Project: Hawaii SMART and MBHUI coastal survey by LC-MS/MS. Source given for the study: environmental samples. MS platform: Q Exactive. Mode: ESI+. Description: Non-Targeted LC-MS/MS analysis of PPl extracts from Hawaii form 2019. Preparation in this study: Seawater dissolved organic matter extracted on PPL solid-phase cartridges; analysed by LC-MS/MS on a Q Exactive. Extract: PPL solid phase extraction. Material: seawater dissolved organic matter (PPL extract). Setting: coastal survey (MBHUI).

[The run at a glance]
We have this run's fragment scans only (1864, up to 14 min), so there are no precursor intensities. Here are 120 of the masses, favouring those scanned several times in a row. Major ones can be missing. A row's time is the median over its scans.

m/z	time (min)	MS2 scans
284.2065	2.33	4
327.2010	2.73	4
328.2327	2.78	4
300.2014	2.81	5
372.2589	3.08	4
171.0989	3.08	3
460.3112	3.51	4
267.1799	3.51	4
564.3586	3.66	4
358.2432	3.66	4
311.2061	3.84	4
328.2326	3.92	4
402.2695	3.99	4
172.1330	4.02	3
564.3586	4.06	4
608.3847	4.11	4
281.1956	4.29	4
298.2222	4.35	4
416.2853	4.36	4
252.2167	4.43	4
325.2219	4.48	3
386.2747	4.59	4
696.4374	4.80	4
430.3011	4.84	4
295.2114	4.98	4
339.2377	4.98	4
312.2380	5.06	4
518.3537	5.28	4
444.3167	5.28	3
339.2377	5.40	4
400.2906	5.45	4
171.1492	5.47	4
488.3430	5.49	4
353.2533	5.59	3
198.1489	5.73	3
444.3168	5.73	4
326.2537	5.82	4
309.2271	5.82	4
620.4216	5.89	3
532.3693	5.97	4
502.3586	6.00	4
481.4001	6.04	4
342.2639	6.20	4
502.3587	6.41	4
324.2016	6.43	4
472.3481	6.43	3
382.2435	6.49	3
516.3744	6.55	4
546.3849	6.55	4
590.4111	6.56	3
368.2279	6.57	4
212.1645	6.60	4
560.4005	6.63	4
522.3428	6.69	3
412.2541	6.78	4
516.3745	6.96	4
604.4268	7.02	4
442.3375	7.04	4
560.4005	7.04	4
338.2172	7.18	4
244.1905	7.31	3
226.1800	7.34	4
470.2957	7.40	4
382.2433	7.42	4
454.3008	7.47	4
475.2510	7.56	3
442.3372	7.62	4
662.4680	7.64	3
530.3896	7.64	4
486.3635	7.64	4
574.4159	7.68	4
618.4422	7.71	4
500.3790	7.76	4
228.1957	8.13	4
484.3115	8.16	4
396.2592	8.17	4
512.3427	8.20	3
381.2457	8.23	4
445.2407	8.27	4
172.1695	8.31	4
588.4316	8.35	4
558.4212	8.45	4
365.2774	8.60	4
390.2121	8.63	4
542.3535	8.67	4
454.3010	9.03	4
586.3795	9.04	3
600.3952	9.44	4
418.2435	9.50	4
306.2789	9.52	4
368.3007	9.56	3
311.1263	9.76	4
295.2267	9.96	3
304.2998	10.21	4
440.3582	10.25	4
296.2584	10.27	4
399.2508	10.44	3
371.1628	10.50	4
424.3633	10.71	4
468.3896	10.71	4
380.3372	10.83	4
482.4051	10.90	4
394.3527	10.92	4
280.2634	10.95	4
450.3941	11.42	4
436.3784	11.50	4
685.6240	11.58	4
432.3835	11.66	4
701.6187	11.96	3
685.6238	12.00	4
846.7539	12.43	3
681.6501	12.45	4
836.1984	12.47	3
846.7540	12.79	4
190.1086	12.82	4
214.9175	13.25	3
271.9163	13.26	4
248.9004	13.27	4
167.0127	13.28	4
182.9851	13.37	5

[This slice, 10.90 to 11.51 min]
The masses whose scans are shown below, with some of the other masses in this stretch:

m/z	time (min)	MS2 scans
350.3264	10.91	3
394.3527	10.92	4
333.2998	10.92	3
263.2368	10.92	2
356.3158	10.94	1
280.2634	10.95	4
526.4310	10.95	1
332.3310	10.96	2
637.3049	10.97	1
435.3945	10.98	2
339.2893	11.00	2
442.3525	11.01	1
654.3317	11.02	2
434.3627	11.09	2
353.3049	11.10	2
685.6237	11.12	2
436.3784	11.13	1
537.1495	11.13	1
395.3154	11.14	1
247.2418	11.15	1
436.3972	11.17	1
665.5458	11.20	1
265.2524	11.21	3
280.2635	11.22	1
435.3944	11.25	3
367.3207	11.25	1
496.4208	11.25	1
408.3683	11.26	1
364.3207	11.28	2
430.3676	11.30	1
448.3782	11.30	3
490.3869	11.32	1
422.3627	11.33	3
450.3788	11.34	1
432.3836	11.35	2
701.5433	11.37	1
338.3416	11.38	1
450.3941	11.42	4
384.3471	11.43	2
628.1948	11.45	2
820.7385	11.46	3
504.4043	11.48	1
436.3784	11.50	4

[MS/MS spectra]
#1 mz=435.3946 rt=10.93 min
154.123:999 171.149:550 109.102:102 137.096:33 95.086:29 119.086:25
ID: Composition C27H51N2O2+; not identified further. Confidence 1.00.
Peaks:
m/z 109.102 C8H13+
m/z 154.123 C9H16NO+
m/z 171.149 C9H19N2O+

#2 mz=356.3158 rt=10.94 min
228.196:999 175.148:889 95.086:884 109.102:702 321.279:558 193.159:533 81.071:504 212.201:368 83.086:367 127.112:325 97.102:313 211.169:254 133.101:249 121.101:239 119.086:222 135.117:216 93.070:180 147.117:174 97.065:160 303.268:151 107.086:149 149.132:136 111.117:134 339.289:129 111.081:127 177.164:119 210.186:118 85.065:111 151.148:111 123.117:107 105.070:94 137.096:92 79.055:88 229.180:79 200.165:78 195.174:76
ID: Composition C21H42NO3+; not identified further. Confidence 0.94.
Peaks:
m/z 79.055 C6H7+
m/z 81.071 C6H9+
m/z 83.086 C6H11+
m/z 85.065 C5H9O+
m/z 93.070 C7H9+
m/z 95.086 C7H11+
m/z 97.065 C6H9O+
m/z 97.102 C7H13+
m/z 105.070 C8H9+
m/z 107.086 C8H11+
m/z 109.102 C8H13+
m/z 111.081 C7H11O+
m/z 111.117 C8H15+
m/z 119.086 C9H11+
m/z 121.101 C9H13+
m/z 123.117 C9H15+
m/z 127.112 C8H15O+
m/z 133.101 C10H13+
m/z 135.117 C10H15+
m/z 137.096 C9H13O+
m/z 147.117 C11H15+
m/z 149.132 C11H17+
m/z 151.148 C11H19+
m/z 175.148 C13H19+
m/z 177.164 C13H21+
m/z 193.159 C13H21O+
m/z 195.174 C13H23O+ (loss of C8H19NO2)
m/z 200.165 C11H22NO2+ (loss of C10H20O)
m/z 210.186 C13H24NO+ (loss of C8H18O2)
m/z 211.169 C13H23O2+ (loss of C8H19NO)
m/z 212.201 C13H26NO+ (loss of C8H16O2)
m/z 228.196 C13H26NO2+ (loss of C8H16O)
m/z 303.268 C21H35O+ (loss of 2 H2O + NH3)
m/z 321.279 C21H37O2+ (loss of H2O + NH3)
m/z 339.289 C21H39O3+ (loss of NH3)

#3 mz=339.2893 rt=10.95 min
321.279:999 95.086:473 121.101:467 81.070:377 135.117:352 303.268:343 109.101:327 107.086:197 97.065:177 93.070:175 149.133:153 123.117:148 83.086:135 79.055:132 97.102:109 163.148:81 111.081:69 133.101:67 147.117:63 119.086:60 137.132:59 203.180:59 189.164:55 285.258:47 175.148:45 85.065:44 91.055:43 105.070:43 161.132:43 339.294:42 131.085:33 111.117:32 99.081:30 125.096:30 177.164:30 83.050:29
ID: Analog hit: FA 20:2 | [M+H]+ | delta +30.0106 | +CH2O. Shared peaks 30, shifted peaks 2. So [M+H]+ of C21H38O3. The formula is firmer than the structure.
Peaks:
m/z 79.055 C6H7+
m/z 81.070 C6H9+
m/z 83.050 C5H7O+
m/z 83.086 C6H11+
m/z 85.065 C5H9O+
m/z 91.055 C7H7+
m/z 93.070 C7H9+
m/z 95.086 C7H11+
m/z 97.065 C6H9O+
m/z 97.102 C7H13+
m/z 99.081 C6H11O+
m/z 105.070 C8H9+
m/z 107.086 C8H11+
m/z 109.101 C8H13+
m/z 111.081 C7H11O+
m/z 111.117 C8H15+
m/z 119.086 C9H11+
m/z 121.101 C9H13+
m/z 123.117 C9H15+
m/z 125.096 C8H13O+
m/z 133.101 C10H13+
m/z 135.117 C10H15+
m/z 137.132 C10H17+
m/z 147.117 C11H15+
m/z 149.133 C11H17+ (loss of C10H22O3)
m/z 161.132 C12H17+
m/z 163.148 C12H19+ (loss of C9H20O3)
m/z 175.148 C13H19+
m/z 177.164 C13H21+ (loss of C8H18O3)
m/z 321.279 C21H37O2+ (loss of H2O)
m/z 339.294 C21H39O3+ precursor

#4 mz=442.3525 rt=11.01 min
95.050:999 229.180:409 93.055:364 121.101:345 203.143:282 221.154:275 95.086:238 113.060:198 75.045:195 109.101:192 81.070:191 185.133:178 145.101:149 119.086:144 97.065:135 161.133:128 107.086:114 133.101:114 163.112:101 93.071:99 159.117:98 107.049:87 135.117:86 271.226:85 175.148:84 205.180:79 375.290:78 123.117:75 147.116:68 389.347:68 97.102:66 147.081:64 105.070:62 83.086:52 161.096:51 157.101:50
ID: Likely formula C25H44O5 ([M+NH4]+, ion C25H48NO5+). Confidence 0.92.
Peaks:
m/z 75.045 C3H7O2+
m/z 81.070 C6H9+
m/z 83.086 C6H11+
m/z 93.055 C3H9O3+
m/z 93.071 C7H9+
m/z 95.050 C6H7O+
m/z 95.086 C7H11+
m/z 97.065 C6H9O+
m/z 97.102 C7H13+
m/z 105.070 C8H9+
m/z 107.049 C7H7O+
m/z 107.086 C8H11+
m/z 109.101 C8H13+
m/z 113.060 C6H9O2+
m/z 119.086 C9H11+
m/z 121.101 C9H13+
m/z 123.117 C9H15+
m/z 133.101 C10H13+
m/z 135.117 C10H15+
m/z 145.101 C11H13+
m/z 147.081 C10H11O+
m/z 147.116 C11H15+
m/z 157.101 C12H13+
m/z 159.117 C12H15+
m/z 161.096 C11H13O+
m/z 161.133 C12H17+
m/z 163.112 C11H15O+
m/z 175.148 C13H19+
m/z 185.133 C14H17+
m/z 203.143 C14H19O+
m/z 205.180 C11H25O3+
m/z 221.154 C14H21O2+
m/z 229.180 C13H25O3+
m/z 375.290 C24H39O3+

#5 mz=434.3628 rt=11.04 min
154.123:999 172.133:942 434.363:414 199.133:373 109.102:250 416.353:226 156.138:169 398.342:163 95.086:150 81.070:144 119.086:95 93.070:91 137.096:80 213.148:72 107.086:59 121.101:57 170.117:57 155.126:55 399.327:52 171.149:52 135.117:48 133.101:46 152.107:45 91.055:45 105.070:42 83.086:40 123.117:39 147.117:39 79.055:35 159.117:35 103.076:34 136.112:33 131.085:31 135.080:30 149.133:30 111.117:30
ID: Composition C27H48NO3+; not identified further. Confidence 0.99.
Peaks:
m/z 81.070 C6H9+
m/z 83.086 C6H11+
m/z 91.055 C7H7+
m/z 93.070 C7H9+
m/z 95.086 C7H11+
m/z 105.070 C8H9+
m/z 107.086 C8H11+
m/z 109.102 C8H13+
m/z 119.086 C9H11+
m/z 121.101 C9H13+
m/z 133.101 C10H13+
m/z 135.117 C10H15+
m/z 137.096 C9H13O+
m/z 152.107 C9H14NO+
m/z 154.123 C9H16NO+
m/z 156.138 C9H18NO+
m/z 170.117 C9H16NO2+
m/z 172.133 C9H18NO2+
m/z 199.133 C11H19O3+
m/z 213.148 C12H21O3+
m/z 398.342 C27H44NO+ (loss of 2 H2O)
m/z 399.327 C27H43O2+ (loss of H2O + NH3)
m/z 416.353 C27H46NO2+ (loss of H2O)
m/z 434.363 C27H48NO3+ precursor

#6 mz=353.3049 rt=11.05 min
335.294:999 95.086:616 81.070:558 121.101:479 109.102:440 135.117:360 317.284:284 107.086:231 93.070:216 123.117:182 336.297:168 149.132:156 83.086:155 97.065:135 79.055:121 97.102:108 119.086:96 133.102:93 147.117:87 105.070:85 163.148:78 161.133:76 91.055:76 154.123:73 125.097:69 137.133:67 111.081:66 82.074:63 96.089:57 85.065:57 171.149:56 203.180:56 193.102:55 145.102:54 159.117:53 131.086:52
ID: Level 3: related to FA 20:2, with +C2H4O (+44.0262 Da). 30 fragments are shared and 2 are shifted. Ion C22H41O3+, neutral C22H40O3. The formula is firmer than the structure.
Peaks:
m/z 79.055 C6H7+
m/z 81.070 C6H9+
m/z 83.086 C6H11+
m/z 85.065 C5H9O+
m/z 91.055 C7H7+
m/z 93.070 C7H9+
m/z 95.086 C7H11+
m/z 97.065 C6H9O+
m/z 97.102 C7H13+
m/z 105.070 C8H9+
m/z 107.086 C8H11+
m/z 109.102 C8H13+
m/z 111.081 C7H11O+
m/z 119.086 C9H11+
m/z 121.101 C9H13+
m/z 123.117 C9H15+
m/z 125.097 C8H13O+
m/z 133.102 C10H13+
m/z 135.117 C10H15+
m/z 137.133 C10H17+
m/z 147.117 C11H15+
m/z 149.132 C11H17+
m/z 161.133 C12H17+
m/z 163.148 C12H19+ (loss of C10H22O3)
m/z 335.294 C22H39O2+ (loss of H2O)

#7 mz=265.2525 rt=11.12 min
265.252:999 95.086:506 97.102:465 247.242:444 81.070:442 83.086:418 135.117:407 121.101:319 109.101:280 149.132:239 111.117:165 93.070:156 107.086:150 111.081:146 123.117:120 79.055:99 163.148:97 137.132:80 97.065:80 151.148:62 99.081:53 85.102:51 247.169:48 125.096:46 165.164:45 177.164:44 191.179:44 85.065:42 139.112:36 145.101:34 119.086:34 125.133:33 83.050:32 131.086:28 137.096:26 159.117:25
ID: Composition C18H33O+; not identified further. Confidence 1.00. Class: Fatty Acyls.
Peaks:
m/z 79.055 C6H7+ (loss of C12H26O)
m/z 81.070 C6H9+ (loss of C12H24O)
m/z 83.050 C5H7O+ (loss of C13H26)
m/z 83.086 C6H11+ (loss of C12H22O)
m/z 85.065 C5H9O+ (loss of C13H24)
m/z 85.102 C6H13+ (loss of C12H20O)
m/z 93.070 C7H9+ (loss of C11H24O)
m/z 95.086 C7H11+ (loss of C11H22O)
m/z 97.065 C6H9O+ (loss of C12H24)
m/z 97.102 C7H13+ (loss of C11H20O)
m/z 99.081 C6H11O+ (loss of C12H22)
m/z 107.086 C8H11+ (loss of C10H22O)
m/z 109.101 C8H13+ (loss of C10H20O)
m/z 111.081 C7H11O+ (loss of C11H22)
m/z 111.117 C8H15+ (loss of C10H18O)
m/z 119.086 C9H11+
m/z 121.101 C9H13+ (loss of C9H20O)
m/z 123.117 C9H15+ (loss of C9H18O)
m/z 125.096 C8H13O+ (loss of C10H20)
m/z 125.133 C9H17+ (loss of C9H16O)
m/z 135.117 C10H15+ (loss of C8H18O)
m/z 137.096 C9H13O+ (loss of C9H20)
m/z 137.132 C10H17+ (loss of C8H16O)
m/z 139.112 C9H15O+ (loss of C9H18)
m/z 149.132 C11H17+ (loss of C7H16O)
m/z 151.148 C11H19+ (loss of C7H14O)
m/z 163.148 C12H19+ (loss of C6H14O)
m/z 165.164 C12H21+ (loss of C6H12O)
m/z 177.164 C13H21+ (loss of C5H12O)
m/z 191.179 C14H23+ (loss of C4H10O)
m/z 247.242 C18H31+ (loss of H2O)
m/z 265.252 C18H33O+ precursor

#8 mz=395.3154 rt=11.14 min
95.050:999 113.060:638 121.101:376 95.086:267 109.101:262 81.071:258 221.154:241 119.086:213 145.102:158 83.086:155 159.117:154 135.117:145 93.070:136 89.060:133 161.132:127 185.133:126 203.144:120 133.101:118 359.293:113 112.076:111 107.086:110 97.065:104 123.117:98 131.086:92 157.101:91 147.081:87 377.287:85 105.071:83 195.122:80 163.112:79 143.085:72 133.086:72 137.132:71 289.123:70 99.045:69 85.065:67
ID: Composition C24H43O4+; not identified further. Confidence 0.91.
Peaks:
m/z 81.071 C6H9+
m/z 83.086 C6H11+
m/z 85.065 C5H9O+
m/z 93.070 C7H9+
m/z 95.050 C6H7O+
m/z 95.086 C7H11+
m/z 97.065 C6H9O+
m/z 99.045 C5H7O2+
m/z 105.071 C8H9+
m/z 107.086 C8H11+
m/z 109.101 C8H13+
m/z 113.060 C6H9O2+
m/z 119.086 C9H11+
m/z 121.101 C9H13+
m/z 123.117 C9H15+
m/z 131.086 C10H11+
m/z 133.101 C10H13+
m/z 135.117 C10H15+
m/z 137.132 C10H17+
m/z 145.102 C11H13+
m/z 147.081 C10H11O+
m/z 157.101 C12H13+
m/z 159.117 C12H15+
m/z 161.132 C12H17+
m/z 163.112 C11H15O+
m/z 185.133 C14H17+
m/z 203.144 C14H19O+
m/z 221.154 C14H21O2+ (loss of C10H22O2)

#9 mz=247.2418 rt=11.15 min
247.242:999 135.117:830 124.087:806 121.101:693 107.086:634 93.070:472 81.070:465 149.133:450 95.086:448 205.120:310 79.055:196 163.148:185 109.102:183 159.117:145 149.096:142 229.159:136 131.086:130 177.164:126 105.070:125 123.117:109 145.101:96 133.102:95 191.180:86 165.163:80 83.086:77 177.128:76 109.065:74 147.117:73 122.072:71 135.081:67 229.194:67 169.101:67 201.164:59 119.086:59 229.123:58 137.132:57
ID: Composition C18H31+; not identified further. May be an in-source fragment. Confidence 0.98.
Peaks:
m/z 79.055 C6H7+ (loss of C12H24)
m/z 81.070 C6H9+ (loss of C12H22)
m/z 83.086 C6H11+ (loss of C12H20)
m/z 93.070 C7H9+ (loss of C11H22)
m/z 95.086 C7H11+ (loss of C11H20)
m/z 105.070 C8H9+ (loss of C10H22)
m/z 107.086 C8H11+ (loss of C10H20)
m/z 109.102 C8H13+ (loss of C10H18)
m/z 119.086 C9H11+ (loss of C9H20)
m/z 121.101 C9H13+ (loss of C9H18)
m/z 123.117 C9H15+ (loss of C9H16)
m/z 133.102 C10H13+ (loss of C8H18)
m/z 135.117 C10H15+ (loss of C8H16)
m/z 137.132 C10H17+ (loss of C8H14)
m/z 147.117 C11H15+ (loss of C7H16)
m/z 149.133 C11H17+ (loss of C7H14)
m/z 163.148 C12H19+ (loss of C6H12)
m/z 165.163 C12H21+ (loss of C6H10)
m/z 177.164 C13H21+ (loss of C5H10)
m/z 191.180 C14H23+ (loss of C4H8)
m/z 247.242 C18H31+ precursor

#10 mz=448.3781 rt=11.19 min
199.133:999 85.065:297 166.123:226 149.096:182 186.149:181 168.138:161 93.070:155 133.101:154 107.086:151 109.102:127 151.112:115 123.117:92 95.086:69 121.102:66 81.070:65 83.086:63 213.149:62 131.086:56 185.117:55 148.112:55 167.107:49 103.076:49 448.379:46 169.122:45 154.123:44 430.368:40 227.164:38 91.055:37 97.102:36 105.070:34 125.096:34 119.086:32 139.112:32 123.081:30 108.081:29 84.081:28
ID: Tentative composition C28H50NO3+. Confidence 0.75.
Peaks:
m/z 81.070 C6H9+
m/z 83.086 C6H11+
m/z 85.065 C5H9O+
m/z 93.070 C7H9+
m/z 95.086 C7H11+
m/z 103.076 C5H11O2+
m/z 107.086 C8H11+
m/z 109.102 C8H13+
m/z 121.102 C9H13+
m/z 123.117 C9H15+
m/z 131.086 C10H11+
m/z 133.101 C10H13+
m/z 148.112 C10H14N+
m/z 149.096 C10H13O+
m/z 151.112 C10H15O+
m/z 154.123 C9H16NO+
m/z 166.123 C10H16NO+
m/z 167.107 C10H15O2+
m/z 168.138 C10H18NO+
m/z 169.122 C10H17O2+
m/z 185.117 C10H17O3+
m/z 186.149 C10H20NO2+
m/z 199.133 C11H19O3+
m/z 213.149 C12H21O3+
m/z 448.379 C28H50NO3+ precursor

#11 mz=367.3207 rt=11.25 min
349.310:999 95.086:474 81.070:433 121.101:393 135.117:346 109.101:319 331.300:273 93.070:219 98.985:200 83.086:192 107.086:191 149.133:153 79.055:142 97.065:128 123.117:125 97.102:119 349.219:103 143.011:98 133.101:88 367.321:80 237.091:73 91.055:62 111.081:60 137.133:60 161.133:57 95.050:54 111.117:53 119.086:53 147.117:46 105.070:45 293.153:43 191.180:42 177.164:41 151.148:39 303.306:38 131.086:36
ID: Composition C23H43O3+; not identified further. Confidence 1.00.
Peaks:
m/z 79.055 C6H7+
m/z 81.070 C6H9+
m/z 83.086 C6H11+
m/z 91.055 C7H7+
m/z 93.070 C7H9+
m/z 95.050 C6H7O+
m/z 95.086 C7H11+
m/z 97.065 C6H9O+
m/z 97.102 C7H13+
m/z 105.070 C8H9+
m/z 107.086 C8H11+
m/z 109.101 C8H13+
m/z 111.081 C7H11O+
m/z 111.117 C8H15+
m/z 119.086 C9H11+
m/z 121.101 C9H13+
m/z 123.117 C9H15+
m/z 133.101 C10H13+
m/z 135.117 C10H15+
m/z 137.133 C10H17+
m/z 147.117 C11H15+
m/z 149.133 C11H17+
m/z 161.133 C12H17+
m/z 177.164 C13H21+ (loss of C10H22O3)
m/z 191.180 C14H23+ (loss of C9H20O3)
m/z 331.300 C23H39O+ (loss of 2 H2O)
m/z 349.310 C23H41O2+ (loss of H2O)
m/z 367.321 C23H43O3+ precursor

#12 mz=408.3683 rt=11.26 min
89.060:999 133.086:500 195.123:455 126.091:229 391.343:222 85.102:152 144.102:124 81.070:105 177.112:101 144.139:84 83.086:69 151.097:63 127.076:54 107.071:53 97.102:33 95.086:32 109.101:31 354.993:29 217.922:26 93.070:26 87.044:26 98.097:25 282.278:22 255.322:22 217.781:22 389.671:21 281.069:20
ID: Composition C22H50NO5+; not identified further. Confidence 0.99. Class: Organooxygen compounds.
Peaks:
m/z 81.070 C6H9+
m/z 83.086 C6H11+
m/z 85.102 C6H13+
m/z 107.071 C4H11O3+
m/z 127.076 C7H11O2+
m/z 151.097 C6H15O4+
m/z 195.123 C8H19O5+
m/z 391.343 C22H47O5+ (loss of NH3)

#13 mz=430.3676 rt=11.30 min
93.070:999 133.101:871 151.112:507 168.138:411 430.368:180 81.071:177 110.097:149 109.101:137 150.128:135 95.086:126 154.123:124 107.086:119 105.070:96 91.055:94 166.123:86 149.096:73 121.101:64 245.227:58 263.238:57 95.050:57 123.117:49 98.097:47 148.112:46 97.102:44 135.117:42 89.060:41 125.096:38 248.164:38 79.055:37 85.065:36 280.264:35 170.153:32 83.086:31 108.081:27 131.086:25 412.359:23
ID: Composition C28H48NO2+; not identified further. Confidence 1.00.
Peaks:
m/z 81.071 C6H9+
m/z 91.055 C7H7+
m/z 93.070 C7H9+
m/z 95.050 C6H7O+
m/z 95.086 C7H11+
m/z 97.102 C7H13+
m/z 98.097 C6H12N+
m/z 105.070 C8H9+
m/z 107.086 C8H11+
m/z 109.101 C8H13+
m/z 110.097 C7H12N+
m/z 121.101 C9H13+
m/z 123.117 C9H15+
m/z 133.101 C10H13+
m/z 135.117 C10H15+
m/z 148.112 C10H14N+
m/z 149.096 C10H13O+
m/z 150.128 C10H16N+
m/z 151.112 C10H15O+
m/z 154.123 C9H16NO+
m/z 166.123 C10H16NO+
m/z 168.138 C10H18NO+
m/z 245.227 C18H29+ (loss of C10H19NO2)
m/z 263.238 C18H31O+ (loss of C10H17NO)
m/z 430.368 C28H48NO2+ precursor

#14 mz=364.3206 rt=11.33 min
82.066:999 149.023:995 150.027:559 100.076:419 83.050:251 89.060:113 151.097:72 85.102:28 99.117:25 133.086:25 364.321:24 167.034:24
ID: Composition C23H42NO2+; not identified further. Confidence 0.99.
Peaks:
m/z 82.066 C5H8N+
m/z 83.050 C5H7O+
m/z 100.076 C5H10NO+
m/z 364.321 C23H42NO2+ precursor

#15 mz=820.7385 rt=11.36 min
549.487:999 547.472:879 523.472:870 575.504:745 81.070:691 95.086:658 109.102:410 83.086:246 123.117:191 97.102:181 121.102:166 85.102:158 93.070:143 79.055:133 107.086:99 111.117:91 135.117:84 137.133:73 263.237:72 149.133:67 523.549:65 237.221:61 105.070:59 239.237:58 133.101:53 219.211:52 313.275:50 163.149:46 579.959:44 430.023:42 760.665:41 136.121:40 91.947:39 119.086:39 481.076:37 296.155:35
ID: Lipid: TG 48:2 (C51H94O6, [M+NH4]+).
Peaks:
m/z 79.055 C6H7+
m/z 81.070 C6H9+
m/z 83.086 C6H11+
m/z 85.102 C6H13+
m/z 93.070 C7H9+
m/z 95.086 C7H11+
m/z 97.102 C7H13+
m/z 105.070 C8H9+
m/z 107.086 C8H11+
m/z 109.102 C8H13+
m/z 111.117 C8H15+
m/z 121.102 C9H13+
m/z 123.117 C9H15+
m/z 133.101 C10H13+
m/z 135.117 C10H15+
m/z 137.133 C10H17+
m/z 149.133 C11H17+
m/z 163.149 C12H19+
m/z 219.211 C16H27+
m/z 237.221 C16H29O+
m/z 263.237 C18H31O+
m/z 313.275 C19H37O3+
m/z 523.472 C33H63O4+
m/z 547.472 C35H63O4+
m/z 575.504 C37H67O4+

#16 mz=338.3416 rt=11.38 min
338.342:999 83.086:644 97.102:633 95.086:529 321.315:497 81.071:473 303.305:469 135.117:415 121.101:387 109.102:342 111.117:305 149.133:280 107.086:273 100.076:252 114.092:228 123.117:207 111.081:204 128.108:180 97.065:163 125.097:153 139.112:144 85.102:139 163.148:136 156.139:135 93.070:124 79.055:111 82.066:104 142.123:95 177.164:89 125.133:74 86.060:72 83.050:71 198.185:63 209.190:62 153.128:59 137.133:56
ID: Composition C22H44NO+; not identified further. Confidence 1.00. Class: Fatty Acyls.
Peaks:
m/z 79.055 C6H7+
m/z 81.071 C6H9+
m/z 82.066 C5H8N+
m/z 83.050 C5H7O+
m/z 83.086 C6H11+
m/z 85.102 C6H13+
m/z 86.060 C4H8NO+
m/z 93.070 C7H9+
m/z 95.086 C7H11+
m/z 97.065 C6H9O+
m/z 97.102 C7H13+
m/z 100.076 C5H10NO+
m/z 107.086 C8H11+
m/z 109.102 C8H13+
m/z 111.081 C7H11O+
m/z 111.117 C8H15+
m/z 114.092 C6H12NO+
m/z 121.101 C9H13+
m/z 123.117 C9H15+
m/z 125.097 C8H13O+
m/z 125.133 C9H17+
m/z 128.108 C7H14NO+
m/z 135.117 C10H15+
m/z 137.133 C10H17+
m/z 139.112 C9H15O+ (loss of C13H29N)
m/z 142.123 C8H16NO+ (loss of C14H28)
m/z 149.133 C11H17+
m/z 153.128 C10H17O+ (loss of C12H27N)
m/z 156.139 C9H18NO+ (loss of C13H26)
m/z 163.148 C12H19+
m/z 177.164 C13H21+
m/z 209.190 C14H25O+ (loss of C8H19N)
m/z 303.305 C22H39+ (loss of H2O + NH3)
m/z 338.342 C22H44NO+ precursor

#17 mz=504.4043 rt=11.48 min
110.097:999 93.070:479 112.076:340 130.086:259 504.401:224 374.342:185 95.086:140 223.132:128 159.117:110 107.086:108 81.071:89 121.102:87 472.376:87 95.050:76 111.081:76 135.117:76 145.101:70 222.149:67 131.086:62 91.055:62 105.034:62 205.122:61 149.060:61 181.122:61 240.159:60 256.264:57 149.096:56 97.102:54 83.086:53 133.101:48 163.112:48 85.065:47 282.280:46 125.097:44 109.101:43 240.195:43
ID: Precursor ion composition C31H54NO4+; no structure assigned.
Peaks:
m/z 81.071 C6H9+
m/z 83.086 C6H11+
m/z 85.065 C5H9O+
m/z 91.055 C7H7+
m/z 93.070 C7H9+
m/z 95.050 C6H7O+
m/z 95.086 C7H11+
m/z 97.102 C7H13+
m/z 105.034 C7H5O+
m/z 107.086 C8H11+
m/z 109.101 C8H13+
m/z 110.097 C7H12N+
m/z 111.081 C7H11O+
m/z 112.076 C6H10NO+
m/z 121.102 C9H13+
m/z 125.097 C8H13O+
m/z 130.086 C6H12NO2+
m/z 131.086 C10H11+
m/z 133.101 C10H13+
m/z 135.117 C10H15+
m/z 145.101 C11H13+
m/z 149.060 C9H9O2+
m/z 149.096 C10H13O+
m/z 159.117 C12H15+
m/z 163.112 C11H15O+
m/z 181.122 C11H17O2+
m/z 205.122 C13H17O2+
m/z 222.149 C13H20NO2+
m/z 240.159 C13H22NO3+
m/z 256.264 C16H34NO+
m/z 282.280 C18H36NO+
m/z 374.342 C25H44NO+ (loss of C6H10O3)
m/z 504.401 C31H54NO4+ precursor

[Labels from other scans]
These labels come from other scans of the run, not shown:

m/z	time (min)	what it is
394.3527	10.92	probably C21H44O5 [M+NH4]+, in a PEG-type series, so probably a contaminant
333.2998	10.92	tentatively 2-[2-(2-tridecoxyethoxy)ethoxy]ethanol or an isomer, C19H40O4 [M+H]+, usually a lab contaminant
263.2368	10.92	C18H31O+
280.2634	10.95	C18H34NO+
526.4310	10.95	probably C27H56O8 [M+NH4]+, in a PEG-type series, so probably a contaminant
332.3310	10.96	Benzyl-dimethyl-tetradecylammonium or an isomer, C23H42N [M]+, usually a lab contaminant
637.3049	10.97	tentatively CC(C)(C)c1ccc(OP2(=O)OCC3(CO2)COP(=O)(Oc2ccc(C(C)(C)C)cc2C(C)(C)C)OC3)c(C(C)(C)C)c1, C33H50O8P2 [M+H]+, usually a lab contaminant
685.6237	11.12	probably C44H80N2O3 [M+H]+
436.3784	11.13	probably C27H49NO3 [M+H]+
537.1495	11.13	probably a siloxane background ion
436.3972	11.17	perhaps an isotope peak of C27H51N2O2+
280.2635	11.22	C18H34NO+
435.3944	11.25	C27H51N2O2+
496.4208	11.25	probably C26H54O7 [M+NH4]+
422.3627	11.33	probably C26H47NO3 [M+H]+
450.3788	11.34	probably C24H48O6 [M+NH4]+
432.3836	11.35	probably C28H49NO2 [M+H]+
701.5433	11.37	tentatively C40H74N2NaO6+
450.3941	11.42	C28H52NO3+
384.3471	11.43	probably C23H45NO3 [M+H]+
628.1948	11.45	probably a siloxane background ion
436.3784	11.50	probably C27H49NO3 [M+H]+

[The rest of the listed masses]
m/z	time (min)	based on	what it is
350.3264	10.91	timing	probably [M+NH4]+ of the molecule that gives 333.2998 (tentatively 2-[2-(2-tridecoxyethoxy)ethoxy]ethanol or an isomer), usually a lab contaminant
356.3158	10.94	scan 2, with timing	probably [M+NH4]+ of the molecule that gives 339.2893 (C21H38O3)
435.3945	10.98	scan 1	C27H51N2O2+
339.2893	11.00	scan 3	probably C21H38O3 [M+H]+
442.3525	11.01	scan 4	probably C25H44O5 [M+NH4]+
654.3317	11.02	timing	probably [M+NH4]+ of the molecule that gives 637.3049 (C33H50O8P2), usually a lab contaminant
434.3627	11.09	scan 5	C27H48NO3+
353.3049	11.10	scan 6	C22H41O3+
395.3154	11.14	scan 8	C24H43O4+
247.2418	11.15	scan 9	C18H31+
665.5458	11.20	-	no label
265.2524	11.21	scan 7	C18H33O+
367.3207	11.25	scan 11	C23H43O3+
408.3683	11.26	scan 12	C22H50NO5+
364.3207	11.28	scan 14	C23H42NO2+
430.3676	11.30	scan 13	C28H48NO2+
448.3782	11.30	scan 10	tentatively C28H50NO3+
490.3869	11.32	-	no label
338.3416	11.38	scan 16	C22H44NO+
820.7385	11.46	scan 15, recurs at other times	TG 48:2, C51H94O6 [M+NH4]+ (perhaps background, or a peak's tail)
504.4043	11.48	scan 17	C31H54NO4+

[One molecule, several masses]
- At 10.92 min, 2 masses probably come from one molecule, tentatively 2-[2-(2-tridecoxyethoxy)ethoxy]ethanol or an isomer (C19H40O4), usually a lab contaminant: 333.2998 [M+H]+ and 350.3264 [M+NH4]+.
- At 10.97 min, 2 masses probably come from one molecule, tentatively CC(C)(C)c1ccc(OP2(=O)OCC3(CO2)COP(=O)(Oc2ccc(C(C)(C)C)cc2C(C)(C)C)OC3)c(C(C)(C)C)c1 (C33H50O8P2), usually a lab contaminant: 637.3049 [M+H]+ and 654.3317 [M+NH4]+.
- At 11.00 min, 2 masses probably come from one molecule, C21H38O3: 339.2893 [M+H]+ and 356.3158 [M+NH4]+.